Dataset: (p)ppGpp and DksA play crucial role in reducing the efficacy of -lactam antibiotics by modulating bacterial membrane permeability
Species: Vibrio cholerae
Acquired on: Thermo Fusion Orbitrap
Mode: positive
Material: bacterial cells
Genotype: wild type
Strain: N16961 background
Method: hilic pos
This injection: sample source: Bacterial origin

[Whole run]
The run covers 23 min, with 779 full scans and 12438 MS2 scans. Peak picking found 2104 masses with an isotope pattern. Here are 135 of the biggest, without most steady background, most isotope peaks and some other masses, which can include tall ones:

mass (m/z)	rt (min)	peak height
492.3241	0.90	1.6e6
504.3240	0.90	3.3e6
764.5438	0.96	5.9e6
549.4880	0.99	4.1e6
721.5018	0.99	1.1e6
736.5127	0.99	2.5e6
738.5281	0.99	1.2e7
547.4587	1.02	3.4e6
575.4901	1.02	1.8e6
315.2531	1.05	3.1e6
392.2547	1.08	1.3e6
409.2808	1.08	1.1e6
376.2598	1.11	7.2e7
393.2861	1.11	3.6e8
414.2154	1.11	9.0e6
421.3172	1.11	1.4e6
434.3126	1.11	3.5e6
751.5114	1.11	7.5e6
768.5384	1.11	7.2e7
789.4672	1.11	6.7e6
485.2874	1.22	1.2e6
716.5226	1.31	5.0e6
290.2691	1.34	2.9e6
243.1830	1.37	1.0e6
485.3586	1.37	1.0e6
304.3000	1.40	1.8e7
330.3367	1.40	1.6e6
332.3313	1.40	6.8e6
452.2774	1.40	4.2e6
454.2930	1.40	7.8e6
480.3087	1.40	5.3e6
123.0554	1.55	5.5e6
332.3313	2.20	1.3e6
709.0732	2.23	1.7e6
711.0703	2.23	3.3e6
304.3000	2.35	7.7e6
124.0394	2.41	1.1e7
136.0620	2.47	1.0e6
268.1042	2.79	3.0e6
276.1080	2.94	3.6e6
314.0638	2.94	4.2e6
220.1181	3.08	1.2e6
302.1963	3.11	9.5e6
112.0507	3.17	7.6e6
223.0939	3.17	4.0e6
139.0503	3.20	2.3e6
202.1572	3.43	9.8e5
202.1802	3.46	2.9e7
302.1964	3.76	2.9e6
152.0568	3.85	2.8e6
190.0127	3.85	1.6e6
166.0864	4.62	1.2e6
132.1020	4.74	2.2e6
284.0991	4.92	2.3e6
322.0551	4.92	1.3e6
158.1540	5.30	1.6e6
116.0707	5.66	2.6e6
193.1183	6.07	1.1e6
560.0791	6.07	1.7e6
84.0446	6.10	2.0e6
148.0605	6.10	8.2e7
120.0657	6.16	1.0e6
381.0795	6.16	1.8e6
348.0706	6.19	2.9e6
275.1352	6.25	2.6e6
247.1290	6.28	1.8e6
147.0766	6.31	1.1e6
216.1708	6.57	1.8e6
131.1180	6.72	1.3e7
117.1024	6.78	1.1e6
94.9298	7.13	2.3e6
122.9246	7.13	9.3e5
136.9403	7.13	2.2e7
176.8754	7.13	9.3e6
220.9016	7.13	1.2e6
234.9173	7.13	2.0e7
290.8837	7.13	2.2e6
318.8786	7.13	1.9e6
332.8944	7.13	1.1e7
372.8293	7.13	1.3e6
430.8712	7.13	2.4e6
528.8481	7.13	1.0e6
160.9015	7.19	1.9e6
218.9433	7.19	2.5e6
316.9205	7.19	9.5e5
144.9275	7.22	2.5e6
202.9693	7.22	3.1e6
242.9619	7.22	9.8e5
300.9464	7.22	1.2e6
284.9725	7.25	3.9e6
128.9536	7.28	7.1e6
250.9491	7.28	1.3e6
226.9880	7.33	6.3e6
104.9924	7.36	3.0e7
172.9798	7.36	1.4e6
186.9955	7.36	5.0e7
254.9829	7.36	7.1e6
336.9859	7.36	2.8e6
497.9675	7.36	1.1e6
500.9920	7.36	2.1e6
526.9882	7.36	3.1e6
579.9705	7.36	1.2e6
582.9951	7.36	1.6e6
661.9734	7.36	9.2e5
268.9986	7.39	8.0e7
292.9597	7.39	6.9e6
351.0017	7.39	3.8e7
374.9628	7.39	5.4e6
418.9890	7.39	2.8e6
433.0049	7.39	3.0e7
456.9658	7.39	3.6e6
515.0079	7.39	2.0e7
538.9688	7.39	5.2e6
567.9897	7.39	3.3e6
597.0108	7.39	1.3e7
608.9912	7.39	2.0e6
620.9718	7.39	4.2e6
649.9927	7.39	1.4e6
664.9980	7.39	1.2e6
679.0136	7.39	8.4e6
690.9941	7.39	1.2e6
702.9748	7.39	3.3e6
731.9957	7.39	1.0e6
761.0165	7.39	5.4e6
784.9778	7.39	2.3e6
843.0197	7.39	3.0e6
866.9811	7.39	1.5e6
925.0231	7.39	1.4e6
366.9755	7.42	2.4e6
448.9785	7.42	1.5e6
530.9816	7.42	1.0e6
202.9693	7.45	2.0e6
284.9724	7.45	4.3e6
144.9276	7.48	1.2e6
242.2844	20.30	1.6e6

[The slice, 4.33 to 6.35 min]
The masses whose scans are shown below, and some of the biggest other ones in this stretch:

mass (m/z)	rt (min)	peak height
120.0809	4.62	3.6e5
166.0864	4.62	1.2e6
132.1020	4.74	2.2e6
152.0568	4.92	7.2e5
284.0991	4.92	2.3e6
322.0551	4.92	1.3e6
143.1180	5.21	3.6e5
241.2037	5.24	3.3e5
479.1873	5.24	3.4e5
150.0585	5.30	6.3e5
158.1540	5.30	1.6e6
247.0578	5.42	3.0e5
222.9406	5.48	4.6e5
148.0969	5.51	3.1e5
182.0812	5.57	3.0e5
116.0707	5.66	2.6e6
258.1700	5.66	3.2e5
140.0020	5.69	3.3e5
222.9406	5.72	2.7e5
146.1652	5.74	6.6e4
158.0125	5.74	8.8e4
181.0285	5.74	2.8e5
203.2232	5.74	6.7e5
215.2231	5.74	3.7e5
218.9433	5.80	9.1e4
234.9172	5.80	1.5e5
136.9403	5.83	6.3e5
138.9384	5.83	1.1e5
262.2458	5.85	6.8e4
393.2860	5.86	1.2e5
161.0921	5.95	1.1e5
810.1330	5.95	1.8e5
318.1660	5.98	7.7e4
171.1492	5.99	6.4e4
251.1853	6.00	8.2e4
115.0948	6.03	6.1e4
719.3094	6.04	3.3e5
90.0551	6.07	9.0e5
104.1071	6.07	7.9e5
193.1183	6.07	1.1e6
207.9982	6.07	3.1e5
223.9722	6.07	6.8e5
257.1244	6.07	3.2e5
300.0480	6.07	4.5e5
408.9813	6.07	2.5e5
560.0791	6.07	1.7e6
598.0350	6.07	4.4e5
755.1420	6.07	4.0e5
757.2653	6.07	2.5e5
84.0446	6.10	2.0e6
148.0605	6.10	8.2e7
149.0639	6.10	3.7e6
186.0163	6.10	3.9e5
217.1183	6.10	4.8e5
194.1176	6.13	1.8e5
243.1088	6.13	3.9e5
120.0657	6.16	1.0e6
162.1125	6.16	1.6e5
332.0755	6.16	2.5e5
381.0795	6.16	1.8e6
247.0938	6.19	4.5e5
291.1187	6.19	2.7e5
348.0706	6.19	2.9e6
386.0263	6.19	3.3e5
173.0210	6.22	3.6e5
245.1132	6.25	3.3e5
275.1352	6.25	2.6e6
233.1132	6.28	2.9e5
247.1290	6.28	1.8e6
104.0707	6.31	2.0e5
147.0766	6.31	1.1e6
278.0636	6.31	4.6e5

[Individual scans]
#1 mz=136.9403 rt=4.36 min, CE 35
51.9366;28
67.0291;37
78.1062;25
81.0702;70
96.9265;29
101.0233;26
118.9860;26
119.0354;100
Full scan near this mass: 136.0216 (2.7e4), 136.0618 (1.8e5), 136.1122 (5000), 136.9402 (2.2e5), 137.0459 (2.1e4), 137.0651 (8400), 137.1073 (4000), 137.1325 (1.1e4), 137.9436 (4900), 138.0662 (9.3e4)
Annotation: Formula: undetermined. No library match.

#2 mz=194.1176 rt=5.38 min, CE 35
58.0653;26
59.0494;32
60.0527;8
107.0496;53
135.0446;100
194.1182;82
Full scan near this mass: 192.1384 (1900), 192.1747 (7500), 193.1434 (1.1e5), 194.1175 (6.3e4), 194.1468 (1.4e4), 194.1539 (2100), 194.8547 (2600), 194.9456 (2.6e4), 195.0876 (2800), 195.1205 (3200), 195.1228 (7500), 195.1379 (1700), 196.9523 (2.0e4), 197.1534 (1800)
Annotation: Composition C11H16NO2+; not identified further.
Peak formulas, by exact mass: 194.1182 = C11H16NO2+ precursor; 135.0446 = C8H7O2+; 107.0496 = C7H7O+; 59.0494 = C3H7O+; 58.0653 = C3H8N+
Chance of each structure for C11H16NO2 [M]+: (4-carboxyphenyl)methyl-trimethylazanium, C[N+](C)(C)Cc1ccc(C(=O)O)cc1 33%; none of these 67%

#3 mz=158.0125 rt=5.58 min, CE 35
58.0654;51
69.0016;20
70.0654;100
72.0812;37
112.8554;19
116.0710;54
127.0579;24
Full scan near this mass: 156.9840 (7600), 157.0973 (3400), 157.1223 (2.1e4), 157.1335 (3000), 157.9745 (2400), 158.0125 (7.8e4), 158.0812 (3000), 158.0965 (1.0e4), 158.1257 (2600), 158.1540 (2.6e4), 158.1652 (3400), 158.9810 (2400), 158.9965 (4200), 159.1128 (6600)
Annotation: Formula: undetermined. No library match.

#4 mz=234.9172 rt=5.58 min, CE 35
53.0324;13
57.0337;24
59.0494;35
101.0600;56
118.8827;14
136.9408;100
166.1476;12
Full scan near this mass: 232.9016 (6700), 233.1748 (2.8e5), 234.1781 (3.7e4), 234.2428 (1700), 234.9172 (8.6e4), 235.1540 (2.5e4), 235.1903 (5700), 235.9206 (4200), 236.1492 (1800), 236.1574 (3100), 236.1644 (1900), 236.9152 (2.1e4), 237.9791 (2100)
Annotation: Neutral losses: H3PO4 to 136.9408. Formula: undetermined. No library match.

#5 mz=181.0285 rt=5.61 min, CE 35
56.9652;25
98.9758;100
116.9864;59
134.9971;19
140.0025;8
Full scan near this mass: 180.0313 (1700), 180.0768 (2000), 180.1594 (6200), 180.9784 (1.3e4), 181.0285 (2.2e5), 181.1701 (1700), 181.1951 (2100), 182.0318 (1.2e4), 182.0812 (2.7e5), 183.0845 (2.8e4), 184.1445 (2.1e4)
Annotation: Reads as inorganic or metal-containing ion.

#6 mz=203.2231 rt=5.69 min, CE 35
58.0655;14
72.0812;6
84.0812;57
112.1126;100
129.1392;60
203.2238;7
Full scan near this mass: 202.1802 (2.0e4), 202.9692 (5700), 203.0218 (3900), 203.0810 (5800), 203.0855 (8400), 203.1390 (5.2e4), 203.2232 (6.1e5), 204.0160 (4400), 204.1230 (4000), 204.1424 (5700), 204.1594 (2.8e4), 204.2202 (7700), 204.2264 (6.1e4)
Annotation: C10H26N4, seen as [M+H]+. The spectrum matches Spermine, C(CCCNCCCN)NCCCN (MSI level 2).
Peak formulas, by exact mass: 203.2238 = C10H27N4+ precursor; 129.1392 = C7H17N2+ (piece *CCCCNCCCN); 84.0812 = C5H10N+; 72.0812 = C4H10N+; 58.0655 = C3H8N+

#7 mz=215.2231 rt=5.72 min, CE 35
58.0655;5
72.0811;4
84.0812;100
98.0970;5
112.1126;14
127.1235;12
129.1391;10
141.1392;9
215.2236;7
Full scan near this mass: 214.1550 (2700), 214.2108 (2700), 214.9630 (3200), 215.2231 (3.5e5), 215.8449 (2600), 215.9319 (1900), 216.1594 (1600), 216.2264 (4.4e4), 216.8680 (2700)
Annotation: Ion C11H27N4+, likely [M+H]+ of C11H26N4; structure open. Likely class: Organonitrogen compounds.
Peak formulas, by exact mass: 215.2236 = C11H27N4+ precursor; 141.1392 = C8H17N2+; 129.1391 = C7H17N2+; 127.1235 = C7H15N2+; 112.1126 = C7H14N+; 98.0970 = C6H12N+; 84.0812 = C5H10N+; 72.0811 = C4H10N+; 58.0655 = C3H8N+
Chance of each structure for C11H26N4 [M+H]+: C=NCCCNCCCCNCCCN 23%; 1,4,8,12-tetrazacyclopentadecane, C1CNCCCNCCNCCCNC1 6%; 1,4,7,11-tetrazacyclopentadecane, C1CCNCCNCCNCCCNC1 4%; none of these 67%

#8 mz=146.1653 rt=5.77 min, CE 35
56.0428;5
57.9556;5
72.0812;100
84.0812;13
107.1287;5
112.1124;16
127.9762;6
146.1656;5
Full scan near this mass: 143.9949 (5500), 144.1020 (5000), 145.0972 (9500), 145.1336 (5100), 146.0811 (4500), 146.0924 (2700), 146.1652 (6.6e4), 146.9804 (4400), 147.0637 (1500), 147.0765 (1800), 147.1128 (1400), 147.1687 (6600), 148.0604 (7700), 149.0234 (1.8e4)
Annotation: spermidine, NCCCCNCCCN; C7H19N3, [M+H]+. No standard was run. Likely class: Organonitrogen compounds.
Peak formulas, by exact mass: 146.1656 = C7H20N3+ precursor; 72.0812 = C4H10N+ (piece *CCCCN)
Chance of each structure for C7H19N3 [M+H]+: spermidine, NCCCCNCCCN 93%; none of these 7%

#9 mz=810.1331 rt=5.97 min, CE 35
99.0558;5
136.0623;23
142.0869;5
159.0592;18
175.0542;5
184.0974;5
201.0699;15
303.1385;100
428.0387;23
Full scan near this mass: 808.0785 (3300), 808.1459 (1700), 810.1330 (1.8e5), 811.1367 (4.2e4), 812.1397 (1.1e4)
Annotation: C23H38N7O17P3S, seen as [M+H]+. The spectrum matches Acetyl-CoA, CC(=O)SCCNC(=O)CCNC(=O)C(O)C(C)(C)COP(=O)(O)OP(=O)(O)OCC1OC(n2cnc3c(N)ncnc32)C(O)C1OP(=O)(O)O (MSI level 2). Belongs to Lipids and lipid-like molecules > Fatty Acyls.
Peak formulas, by exact mass: 159.0592 = C6H11N2OS+; 136.0623 = C5H6N5+ protonated adenine

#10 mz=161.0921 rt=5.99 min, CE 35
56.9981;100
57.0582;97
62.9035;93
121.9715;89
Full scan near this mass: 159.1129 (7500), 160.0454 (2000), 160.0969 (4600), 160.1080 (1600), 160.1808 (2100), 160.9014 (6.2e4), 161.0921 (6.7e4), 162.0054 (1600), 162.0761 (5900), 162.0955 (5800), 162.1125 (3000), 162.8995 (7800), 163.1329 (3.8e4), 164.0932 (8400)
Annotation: Composition C6H13N2O3+; not identified further.
Peak formulas, by exact mass: 56.9981 = C2HO2+
Chance of each structure for C6H12N2O3 [M+H]+: Aviglycine, NCCOC=CC(N)C(=O)O 11%; none of these 89%

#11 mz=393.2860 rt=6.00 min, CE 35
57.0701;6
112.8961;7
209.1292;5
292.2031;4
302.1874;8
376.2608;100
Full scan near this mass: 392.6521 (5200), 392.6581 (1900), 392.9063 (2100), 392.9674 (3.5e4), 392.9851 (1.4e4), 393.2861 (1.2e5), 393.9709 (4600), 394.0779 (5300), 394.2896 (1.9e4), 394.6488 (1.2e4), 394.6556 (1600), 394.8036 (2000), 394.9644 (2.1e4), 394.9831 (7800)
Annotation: [M+NH4]+ of C21H33N3O3; a weak lead is CC(C)(C)C(=O)Nc1cc(NC(=O)C(C)(C)C)cc(NC(=O)C(C)(C)C)c1 or something close to it. Likely class: Benzene and substituted derivatives.
Peak formulas, by exact mass: 376.2608 = C21H34N3O3+; 292.2031 = C16H26N3O2+; 209.1292 = C11H17N2O2+; 57.0701 = C4H9+
Chance of each structure for C21H33N3O3 [M+NH4]+: CC(C)(C)C(=O)Nc1cc(NC(=O)C(C)(C)C)cc(NC(=O)C(C)(C)C)c1 36%; none of these 64%

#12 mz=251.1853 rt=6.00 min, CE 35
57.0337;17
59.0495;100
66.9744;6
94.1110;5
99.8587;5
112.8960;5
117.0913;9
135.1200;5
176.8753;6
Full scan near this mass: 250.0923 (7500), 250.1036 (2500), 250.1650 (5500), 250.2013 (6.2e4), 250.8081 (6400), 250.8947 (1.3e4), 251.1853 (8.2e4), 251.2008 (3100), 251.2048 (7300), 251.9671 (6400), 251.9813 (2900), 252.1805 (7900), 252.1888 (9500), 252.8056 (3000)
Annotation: Tentatively Tetrapropylene glycol, CC(O)COC(C)COC(C)COC(C)CO (C12H26O5, [M+H]+).
Peak formulas, by exact mass: 117.0913 = C6H13O2+; 59.0495 = C3H7O+; 57.0337 = C3H5O+
Chance of each structure for C12H26O5 [M+H]+: Tetrapropylene glycol, CC(O)COC(C)COC(C)COC(C)CO 52%; CC(O)COC(C)COCC(C)OCC(C)O 6%; 1-[2-[2-(2-hydroxypropoxy)propoxy]propoxy]propan-2-ol, CC(O)COCC(C)OCC(C)OCC(C)O 5%; CC(O)COCC(C)OC(C)COCC(C)O 5%; 3-[3-[3-(3-hydroxypropoxy)propoxy]propoxy]propan-1-ol, OCCCOCCCOCCCOCCCO 5%; none of these 27%

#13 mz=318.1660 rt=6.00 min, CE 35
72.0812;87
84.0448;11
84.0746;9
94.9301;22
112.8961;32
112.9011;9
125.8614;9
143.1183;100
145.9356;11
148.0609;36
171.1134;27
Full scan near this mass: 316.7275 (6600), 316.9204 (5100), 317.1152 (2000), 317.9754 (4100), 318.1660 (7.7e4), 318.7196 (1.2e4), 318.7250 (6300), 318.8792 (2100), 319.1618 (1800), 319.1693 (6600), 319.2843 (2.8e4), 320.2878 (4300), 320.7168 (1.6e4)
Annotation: Ion C13H24N3O6+, likely [M+H]+ of C13H23N3O6; structure open. Likely class: Polypeptides.
Peak formulas, by exact mass: 171.1134 = C8H15N2O2+; 148.0609 = C5H10NO4+; 143.1183 = C7H15N2O+; 84.0448 = C4H6NO+; 72.0812 = C4H10N+
Chance of each structure for C13H23N3O6 [M+H]+: Ala-Val-Glu, CC(N)C(=O)NC(C(=O)NC(CCC(=O)O)C(=O)O)C(C)C 47%; none of these 53%

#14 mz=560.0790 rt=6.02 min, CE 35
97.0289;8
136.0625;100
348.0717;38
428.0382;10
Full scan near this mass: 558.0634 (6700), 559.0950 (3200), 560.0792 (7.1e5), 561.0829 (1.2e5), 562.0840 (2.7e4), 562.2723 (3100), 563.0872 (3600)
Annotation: [M+H]+ of C15H23N5O14P2: Adenosine 5'-diphosphoribose, Nc1ncnc2c1ncn2C1OC(COP(=O)(O)OP(=O)(O)OCC(O)C(O)C(O)C=O)C(O)C1O, or an isomer much like it. Likely class: Purine nucleotides.
Peak formulas, by exact mass: 428.0382 = C10H16N5O10P2+; 136.0625 = C5H6N5+; 97.0289 = C5H5O2+
Chance of each structure for C15H23N5O14P2 [M+H]+: Adenosine 5'-diphosphoribose, Nc1ncnc2c1ncn2C1OC(COP(=O)(O)OP(=O)(O)OCC2OC(O)C(O)C2O)C(O)C1O 13%; none of these 87%

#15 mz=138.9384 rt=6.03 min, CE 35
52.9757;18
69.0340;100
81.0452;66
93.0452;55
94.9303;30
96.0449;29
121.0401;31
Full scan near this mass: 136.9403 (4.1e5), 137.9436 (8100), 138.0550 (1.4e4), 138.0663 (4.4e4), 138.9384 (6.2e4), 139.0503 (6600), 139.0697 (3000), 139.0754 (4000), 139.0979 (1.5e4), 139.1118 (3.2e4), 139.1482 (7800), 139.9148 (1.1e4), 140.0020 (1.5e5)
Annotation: Formula: undetermined. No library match. The spectrum may be mixed.

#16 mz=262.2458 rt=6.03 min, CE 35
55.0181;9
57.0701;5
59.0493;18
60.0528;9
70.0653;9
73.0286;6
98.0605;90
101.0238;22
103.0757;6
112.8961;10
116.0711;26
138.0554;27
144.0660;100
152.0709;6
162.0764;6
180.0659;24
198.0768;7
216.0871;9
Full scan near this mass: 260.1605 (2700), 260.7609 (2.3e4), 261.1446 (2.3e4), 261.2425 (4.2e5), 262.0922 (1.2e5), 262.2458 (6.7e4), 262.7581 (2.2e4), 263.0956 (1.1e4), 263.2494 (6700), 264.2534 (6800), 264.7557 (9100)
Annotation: Composition C15H33O3+; not identified further. What was isolated is the M+1 isotope of that ion. The spectrum may be mixed.

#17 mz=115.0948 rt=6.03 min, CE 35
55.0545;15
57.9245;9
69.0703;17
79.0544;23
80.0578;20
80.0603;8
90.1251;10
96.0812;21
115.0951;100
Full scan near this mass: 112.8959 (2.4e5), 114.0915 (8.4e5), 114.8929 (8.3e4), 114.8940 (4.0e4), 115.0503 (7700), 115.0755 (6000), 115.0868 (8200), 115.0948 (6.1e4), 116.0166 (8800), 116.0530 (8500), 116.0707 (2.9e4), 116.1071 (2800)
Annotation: Tentatively Caprolactam, OC1=NCCCCC1 (C6H11NO, [M+H]+). What was isolated is the M+1 isotope of that ion. The spectrum may be mixed.

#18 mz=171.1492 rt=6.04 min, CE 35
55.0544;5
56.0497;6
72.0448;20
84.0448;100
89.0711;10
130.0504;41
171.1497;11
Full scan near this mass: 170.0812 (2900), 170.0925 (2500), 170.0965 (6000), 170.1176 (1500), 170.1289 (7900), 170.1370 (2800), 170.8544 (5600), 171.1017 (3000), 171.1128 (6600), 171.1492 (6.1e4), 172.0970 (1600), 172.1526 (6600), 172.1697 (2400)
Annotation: Tentatively 3-Cyclohexyl-1,1-dimethylurea, CN(C)C(=O)NC1CCCCC1 (C9H18N2O, [M+H]+).
Peak formulas, by exact mass: 171.1497 = C9H19N2O+ precursor; 89.0711 = C3H9N2O+; 84.0448 = C4H6NO+; 72.0448 = C3H6NO+; 56.0497 = C3H6N+; 55.0544 = C4H7+
Chance of each structure for C9H18N2O [M+H]+: 3-Cyclohexyl-1,1-dimethylurea, CN(C)C(=O)NC1CCCCC1 51%; none of these 49%

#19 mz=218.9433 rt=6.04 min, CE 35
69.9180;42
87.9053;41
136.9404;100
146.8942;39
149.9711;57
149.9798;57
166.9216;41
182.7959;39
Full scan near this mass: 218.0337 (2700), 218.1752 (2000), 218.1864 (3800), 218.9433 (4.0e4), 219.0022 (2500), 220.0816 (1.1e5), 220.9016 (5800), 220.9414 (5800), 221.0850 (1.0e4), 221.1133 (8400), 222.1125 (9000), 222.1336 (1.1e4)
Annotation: Reads as inorganic or metal-containing ion.

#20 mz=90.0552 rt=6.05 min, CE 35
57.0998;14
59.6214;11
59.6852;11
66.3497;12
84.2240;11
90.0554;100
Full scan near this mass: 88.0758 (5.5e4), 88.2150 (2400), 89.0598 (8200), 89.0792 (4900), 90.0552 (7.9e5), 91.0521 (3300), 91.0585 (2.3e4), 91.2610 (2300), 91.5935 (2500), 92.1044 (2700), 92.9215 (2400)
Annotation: Composition C3H8NO2+; not identified further. This scan alone may not settle the call.

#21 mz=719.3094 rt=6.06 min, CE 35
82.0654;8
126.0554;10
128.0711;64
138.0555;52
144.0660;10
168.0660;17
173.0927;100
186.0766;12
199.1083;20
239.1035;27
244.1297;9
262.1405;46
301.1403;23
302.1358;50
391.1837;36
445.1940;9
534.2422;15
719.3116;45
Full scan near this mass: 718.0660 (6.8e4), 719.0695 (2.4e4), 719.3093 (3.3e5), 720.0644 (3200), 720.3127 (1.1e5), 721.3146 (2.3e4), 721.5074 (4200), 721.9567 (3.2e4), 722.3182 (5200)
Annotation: Ion C29H47N6O15+, likely [M+H]+ of C29H46N6O15; structure open. Likely class: Carboxylic acids and derivatives.
Peak formulas, by exact mass: 719.3116 = C29H47N6O15+ precursor; 302.1358 = C12H20N3O6+; 301.1403 = C13H21N2O6+; 262.1405 = C10H20N3O5+; 244.1297 = C10H18N3O4+; 239.1035 = C11H15N2O4+; 199.1083 = C9H15N2O3+; 186.0766 = C8H12NO4+; 173.0927 = C7H13N2O3+; 168.0660 = C8H10NO3+; 144.0660 = C6H10NO3+; 138.0555 = C7H8NO2+; 128.0711 = C6H10NO2+; 126.0554 = C6H8NO2+; 82.0654 = C5H8N+
Chance of each structure: CC(=O)NC1C(O)OC(CO)C(O)C1OC(C)C(=O)NC(C)C(=O)NC(CCC(=O)NC(CCCC(N)C(=O)O)C(=O)NC(C)C(=O)O)C(=O)O as [M+H-H2O]+ 6%; CC(=O)NC1C2OCC(O2)C(O)C1OC(C)C(=O)NC(C)C(=O)NC(CCC(=O)NC(CCCC(N)C(=O)O)C(=O)NC(C)C(=O)O)C(=O)O as [M+H]+ (in silico) 6%; CC(=O)NC1C2OCC(O2)C(O)C1OC(C)C(=O)NC(C)C(=O)NC(CCC(=O)O)C(=O)NC(CCCC(N)C(=O)O)C(=O)NC(C)C(=O)O as [M+H]+ 3%; none of these 85%

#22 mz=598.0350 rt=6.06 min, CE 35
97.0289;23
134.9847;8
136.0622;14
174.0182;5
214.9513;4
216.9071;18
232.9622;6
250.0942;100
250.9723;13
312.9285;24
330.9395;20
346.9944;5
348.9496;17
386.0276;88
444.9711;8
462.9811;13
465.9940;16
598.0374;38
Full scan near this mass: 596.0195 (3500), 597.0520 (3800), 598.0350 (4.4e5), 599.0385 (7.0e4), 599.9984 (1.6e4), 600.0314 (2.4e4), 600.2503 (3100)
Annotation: Appears at about the same time as scan 14, and the two masses fit one molecule, C15H23N5O14P2, as [M+H]+ there and [M+K]+ here. The ion is then C15H23KN5O14P2+.
Peak formulas, by exact mass: 598.0374 = C15H23KN5O14P2+ precursor; 465.9940 = C10H15KN5O10P2+; 330.9395 = C5H10KO10P2+; 312.9285 = C5H8KO9P2+; 136.0622 = C5H6N5+; 97.0289 = C5H5O2+
Chance of each structure for C15H23N5O14P2 [M+K]+: Adenosine 5'-diphosphoribose, Nc1ncnc2c1ncn2C1OC(COP(=O)(O)OP(=O)(O)OCC2OC(O)C(O)C2O)C(O)C1O 10%; none of these 90%

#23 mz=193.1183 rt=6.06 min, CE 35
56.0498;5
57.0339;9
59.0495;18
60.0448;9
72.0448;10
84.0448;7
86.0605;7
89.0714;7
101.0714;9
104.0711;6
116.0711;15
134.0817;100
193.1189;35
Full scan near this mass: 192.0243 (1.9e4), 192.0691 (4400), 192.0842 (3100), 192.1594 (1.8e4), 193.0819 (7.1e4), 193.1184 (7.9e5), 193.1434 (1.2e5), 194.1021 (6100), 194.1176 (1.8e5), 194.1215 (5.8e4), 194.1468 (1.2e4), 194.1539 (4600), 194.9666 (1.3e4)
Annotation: Ion C7H17N2O4+, likely [M+H]+ of C7H16N2O4; structure open. Likely class: Carboxylic acids and derivatives.
Peak formulas, by exact mass: 193.1189 = C7H17N2O4+ precursor; 134.0817 = C5H12NO3+; 116.0711 = C5H10NO2+; 104.0711 = C4H10NO2+; 101.0714 = C4H9N2O+; 89.0714 = C3H9N2O+; 86.0605 = C4H8NO+; 84.0448 = C4H6NO+; 72.0448 = C3H6NO+; 60.0448 = C2H6NO+; 59.0495 = C3H7O+; 57.0339 = C3H5O+; 56.0498 = C3H6N+
Chance of each structure for C7H16N2O4 [M+H]+: NC(=O)CCNC(CO)(CO)CO 49%; none of these 51%

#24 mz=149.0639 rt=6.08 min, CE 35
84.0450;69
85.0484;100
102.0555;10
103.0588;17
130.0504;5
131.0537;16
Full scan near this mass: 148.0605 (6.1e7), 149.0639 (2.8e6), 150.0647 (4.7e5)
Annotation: Composition C5H10NO4+; not identified further. What was isolated is the M+1 isotope of that ion.

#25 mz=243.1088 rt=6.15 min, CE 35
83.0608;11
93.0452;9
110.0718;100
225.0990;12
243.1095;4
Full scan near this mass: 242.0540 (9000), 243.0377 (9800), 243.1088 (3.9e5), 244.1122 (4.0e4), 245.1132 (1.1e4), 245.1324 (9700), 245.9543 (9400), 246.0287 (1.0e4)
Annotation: Composition C9H15N4O4+; not identified further. Likely class: Carboxylic acids and derivatives.
Peak formulas, by exact mass: 243.1095 = C9H15N4O4+ precursor; 225.0990 = C9H13N4O3+; 110.0718 = C5H8N3+; 93.0452 = C5H5N2+; 83.0608 = C4H7N2+

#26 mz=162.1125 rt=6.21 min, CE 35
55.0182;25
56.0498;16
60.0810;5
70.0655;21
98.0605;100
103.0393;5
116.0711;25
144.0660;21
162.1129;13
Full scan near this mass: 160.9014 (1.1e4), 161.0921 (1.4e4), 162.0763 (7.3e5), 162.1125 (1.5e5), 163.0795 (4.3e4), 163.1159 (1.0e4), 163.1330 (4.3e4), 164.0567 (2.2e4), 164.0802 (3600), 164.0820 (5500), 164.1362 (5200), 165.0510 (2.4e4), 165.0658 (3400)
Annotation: Composition C7H16NO3+; not identified further.
Peak formulas, by exact mass: 162.1129 = C7H16NO3+ precursor; 116.0711 = C5H10NO2+; 103.0393 = C4H7O3+; 98.0605 = C5H8NO+; 70.0655 = C4H8N+; 60.0810 = C3H10N+; 56.0498 = C3H6N+; 55.0182 = C3H3O+

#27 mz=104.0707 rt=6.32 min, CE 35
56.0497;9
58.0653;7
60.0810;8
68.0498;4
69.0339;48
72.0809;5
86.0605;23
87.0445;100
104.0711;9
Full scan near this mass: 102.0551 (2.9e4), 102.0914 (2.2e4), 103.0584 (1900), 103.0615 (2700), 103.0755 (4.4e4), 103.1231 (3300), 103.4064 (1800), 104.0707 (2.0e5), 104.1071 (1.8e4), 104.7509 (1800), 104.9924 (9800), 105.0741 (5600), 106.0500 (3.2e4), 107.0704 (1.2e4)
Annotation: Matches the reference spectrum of gamma-Aminobutyric acid. Formula C4H9NO2, ion [M+H]+, structure NCCCC(=O)O. The spectrum does not separate it from 3-aminoisobutanoic acid (CC(CN)C(=O)O). Class: Carboxylic acids and derivatives.
Peak formulas, by exact mass: 104.0711 = C4H10NO2+ precursor; 87.0445 = C4H7O2+; 86.0605 = C4H8NO+; 69.0339 = C4H5O+; 68.0498 = C4H6N+; 60.0810 = C3H10N+

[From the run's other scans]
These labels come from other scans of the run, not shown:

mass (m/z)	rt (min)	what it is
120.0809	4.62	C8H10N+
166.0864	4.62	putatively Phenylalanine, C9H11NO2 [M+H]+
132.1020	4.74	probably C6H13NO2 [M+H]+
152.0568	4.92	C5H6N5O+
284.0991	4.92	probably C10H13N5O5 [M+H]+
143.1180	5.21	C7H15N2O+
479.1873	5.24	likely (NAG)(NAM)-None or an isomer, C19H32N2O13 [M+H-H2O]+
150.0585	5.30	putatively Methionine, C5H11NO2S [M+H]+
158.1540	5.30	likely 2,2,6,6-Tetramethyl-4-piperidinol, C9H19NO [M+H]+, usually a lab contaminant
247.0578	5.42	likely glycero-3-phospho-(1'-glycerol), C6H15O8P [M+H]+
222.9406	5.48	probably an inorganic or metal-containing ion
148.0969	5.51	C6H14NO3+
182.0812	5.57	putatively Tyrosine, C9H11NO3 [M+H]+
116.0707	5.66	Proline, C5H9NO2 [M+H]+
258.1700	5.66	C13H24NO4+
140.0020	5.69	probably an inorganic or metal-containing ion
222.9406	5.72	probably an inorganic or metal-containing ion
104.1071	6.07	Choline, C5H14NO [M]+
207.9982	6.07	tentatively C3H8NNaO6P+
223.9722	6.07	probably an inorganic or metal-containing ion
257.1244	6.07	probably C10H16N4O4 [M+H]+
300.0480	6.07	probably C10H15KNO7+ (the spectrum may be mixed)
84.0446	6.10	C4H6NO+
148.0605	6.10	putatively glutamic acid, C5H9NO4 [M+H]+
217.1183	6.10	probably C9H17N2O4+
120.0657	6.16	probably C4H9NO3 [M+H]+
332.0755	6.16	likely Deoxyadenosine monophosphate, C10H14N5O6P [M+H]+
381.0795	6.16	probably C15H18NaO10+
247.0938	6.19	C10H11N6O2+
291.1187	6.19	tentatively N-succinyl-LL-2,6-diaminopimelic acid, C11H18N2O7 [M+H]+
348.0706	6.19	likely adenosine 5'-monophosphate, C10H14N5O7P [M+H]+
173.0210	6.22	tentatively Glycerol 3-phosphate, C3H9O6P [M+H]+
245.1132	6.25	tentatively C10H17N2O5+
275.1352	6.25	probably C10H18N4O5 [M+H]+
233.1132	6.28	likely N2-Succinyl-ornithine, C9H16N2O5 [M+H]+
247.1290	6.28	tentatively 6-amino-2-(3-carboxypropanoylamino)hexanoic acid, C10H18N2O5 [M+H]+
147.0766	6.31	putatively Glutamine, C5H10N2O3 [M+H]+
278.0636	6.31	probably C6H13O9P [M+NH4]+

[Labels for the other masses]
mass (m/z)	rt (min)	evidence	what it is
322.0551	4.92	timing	probably [M+K]+ of the molecule that gives 284.0991 (C10H13N5O5)
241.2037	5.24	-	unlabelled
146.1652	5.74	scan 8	spermidine, C7H19N3 [M+H]+
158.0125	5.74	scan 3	unlabelled
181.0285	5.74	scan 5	probably an inorganic or metal-containing ion
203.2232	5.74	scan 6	putatively Spermine, C10H26N4 [M+H]+
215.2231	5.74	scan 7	probably C11H26N4 [M+H]+
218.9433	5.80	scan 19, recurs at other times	probably an inorganic or metal-containing ion (perhaps background, or a peak's tail)
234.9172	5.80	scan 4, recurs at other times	unlabelled (perhaps background, or a peak's tail)
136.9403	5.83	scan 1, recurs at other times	unlabelled (perhaps background, or a peak's tail)
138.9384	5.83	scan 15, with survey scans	probably an isotope peak of 136.9403
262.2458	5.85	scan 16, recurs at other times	perhaps an isotope peak of C15H33O3+ (perhaps background, or a peak's tail)
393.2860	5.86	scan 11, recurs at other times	tentatively CC(C)(C)C(=O)Nc1cc(NC(=O)C(C)(C)C)cc(NC(=O)C(C)(C)C)c1 or an isomer, C21H33N3O3 [M+NH4]+, usually a lab contaminant (perhaps background, or a peak's tail)
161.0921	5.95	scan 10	C6H13N2O3+
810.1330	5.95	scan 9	putatively Acetyl-CoA, C23H38N7O17P3S [M+H]+
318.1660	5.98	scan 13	probably C13H23N3O6 [M+H]+
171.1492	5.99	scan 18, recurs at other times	tentatively 3-Cyclohexyl-1,1-dimethylurea, C9H18N2O [M+H]+ (perhaps background, or a peak's tail)
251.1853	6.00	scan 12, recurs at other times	tentatively Tetrapropylene glycol, C12H26O5 [M+H]+, usually a lab contaminant (perhaps background, or a peak's tail)
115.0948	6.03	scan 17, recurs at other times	perhaps an isotope peak of C6H12NO+ (perhaps background, or a peak's tail)
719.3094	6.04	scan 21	probably C29H46N6O15 [M+H]+
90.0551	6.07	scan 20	probably C3H8NO2+
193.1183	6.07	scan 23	probably C7H16N2O4 [M+H]+
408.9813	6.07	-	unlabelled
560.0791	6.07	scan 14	Adenosine 5'-diphosphoribose or an isomer, C15H23N5O14P2 [M+H]+
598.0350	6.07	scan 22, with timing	probably [M+K]+ of the molecule that gives 560.0791 (Adenosine 5'-diphosphoribose or an isomer)
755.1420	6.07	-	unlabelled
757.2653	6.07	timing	probably [M+K]+ of the molecule that gives 719.3094 (C29H46N6O15)
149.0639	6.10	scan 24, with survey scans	probably an isotope peak of 148.0605
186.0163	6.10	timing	probably [M+K]+ of the molecule that gives 148.0605 (putatively glutamic acid)
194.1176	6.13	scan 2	C11H16NO2+
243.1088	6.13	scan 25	C9H15N4O4+
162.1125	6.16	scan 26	C7H16NO3+
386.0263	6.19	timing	probably [M+K]+ of the molecule that gives 348.0706 (likely adenosine 5'-monophosphate)
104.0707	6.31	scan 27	putatively gamma-Aminobutyric acid or an isomer, C4H9NO2 [M+H]+

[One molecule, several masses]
- At 4.92 min, 2 masses probably come from one molecule, C10H13N5O5: 284.0991 [M+H]+ and 322.0551 [M+K]+.
- At 6.04 min, 2 masses probably come from one molecule, C29H46N6O15: 719.3094 [M+H]+ and 757.2653 [M+K]+.
- At 6.07 min, 2 masses probably come from one molecule, Adenosine 5'-diphosphoribose or an isomer (C15H23N5O14P2): 560.0791 [M+H]+ and 598.0350 [M+K]+.
- At 6.10 min, 2 masses probably come from one molecule, putatively glutamic acid (C5H9NO4): 148.0605 [M+H]+ and 186.0163 [M+K]+.
- At 6.19 min, 2 masses probably come from one molecule, likely adenosine 5'-monophosphate (C10H14N5O7P): 348.0706 [M+H]+ and 386.0263 [M+K]+.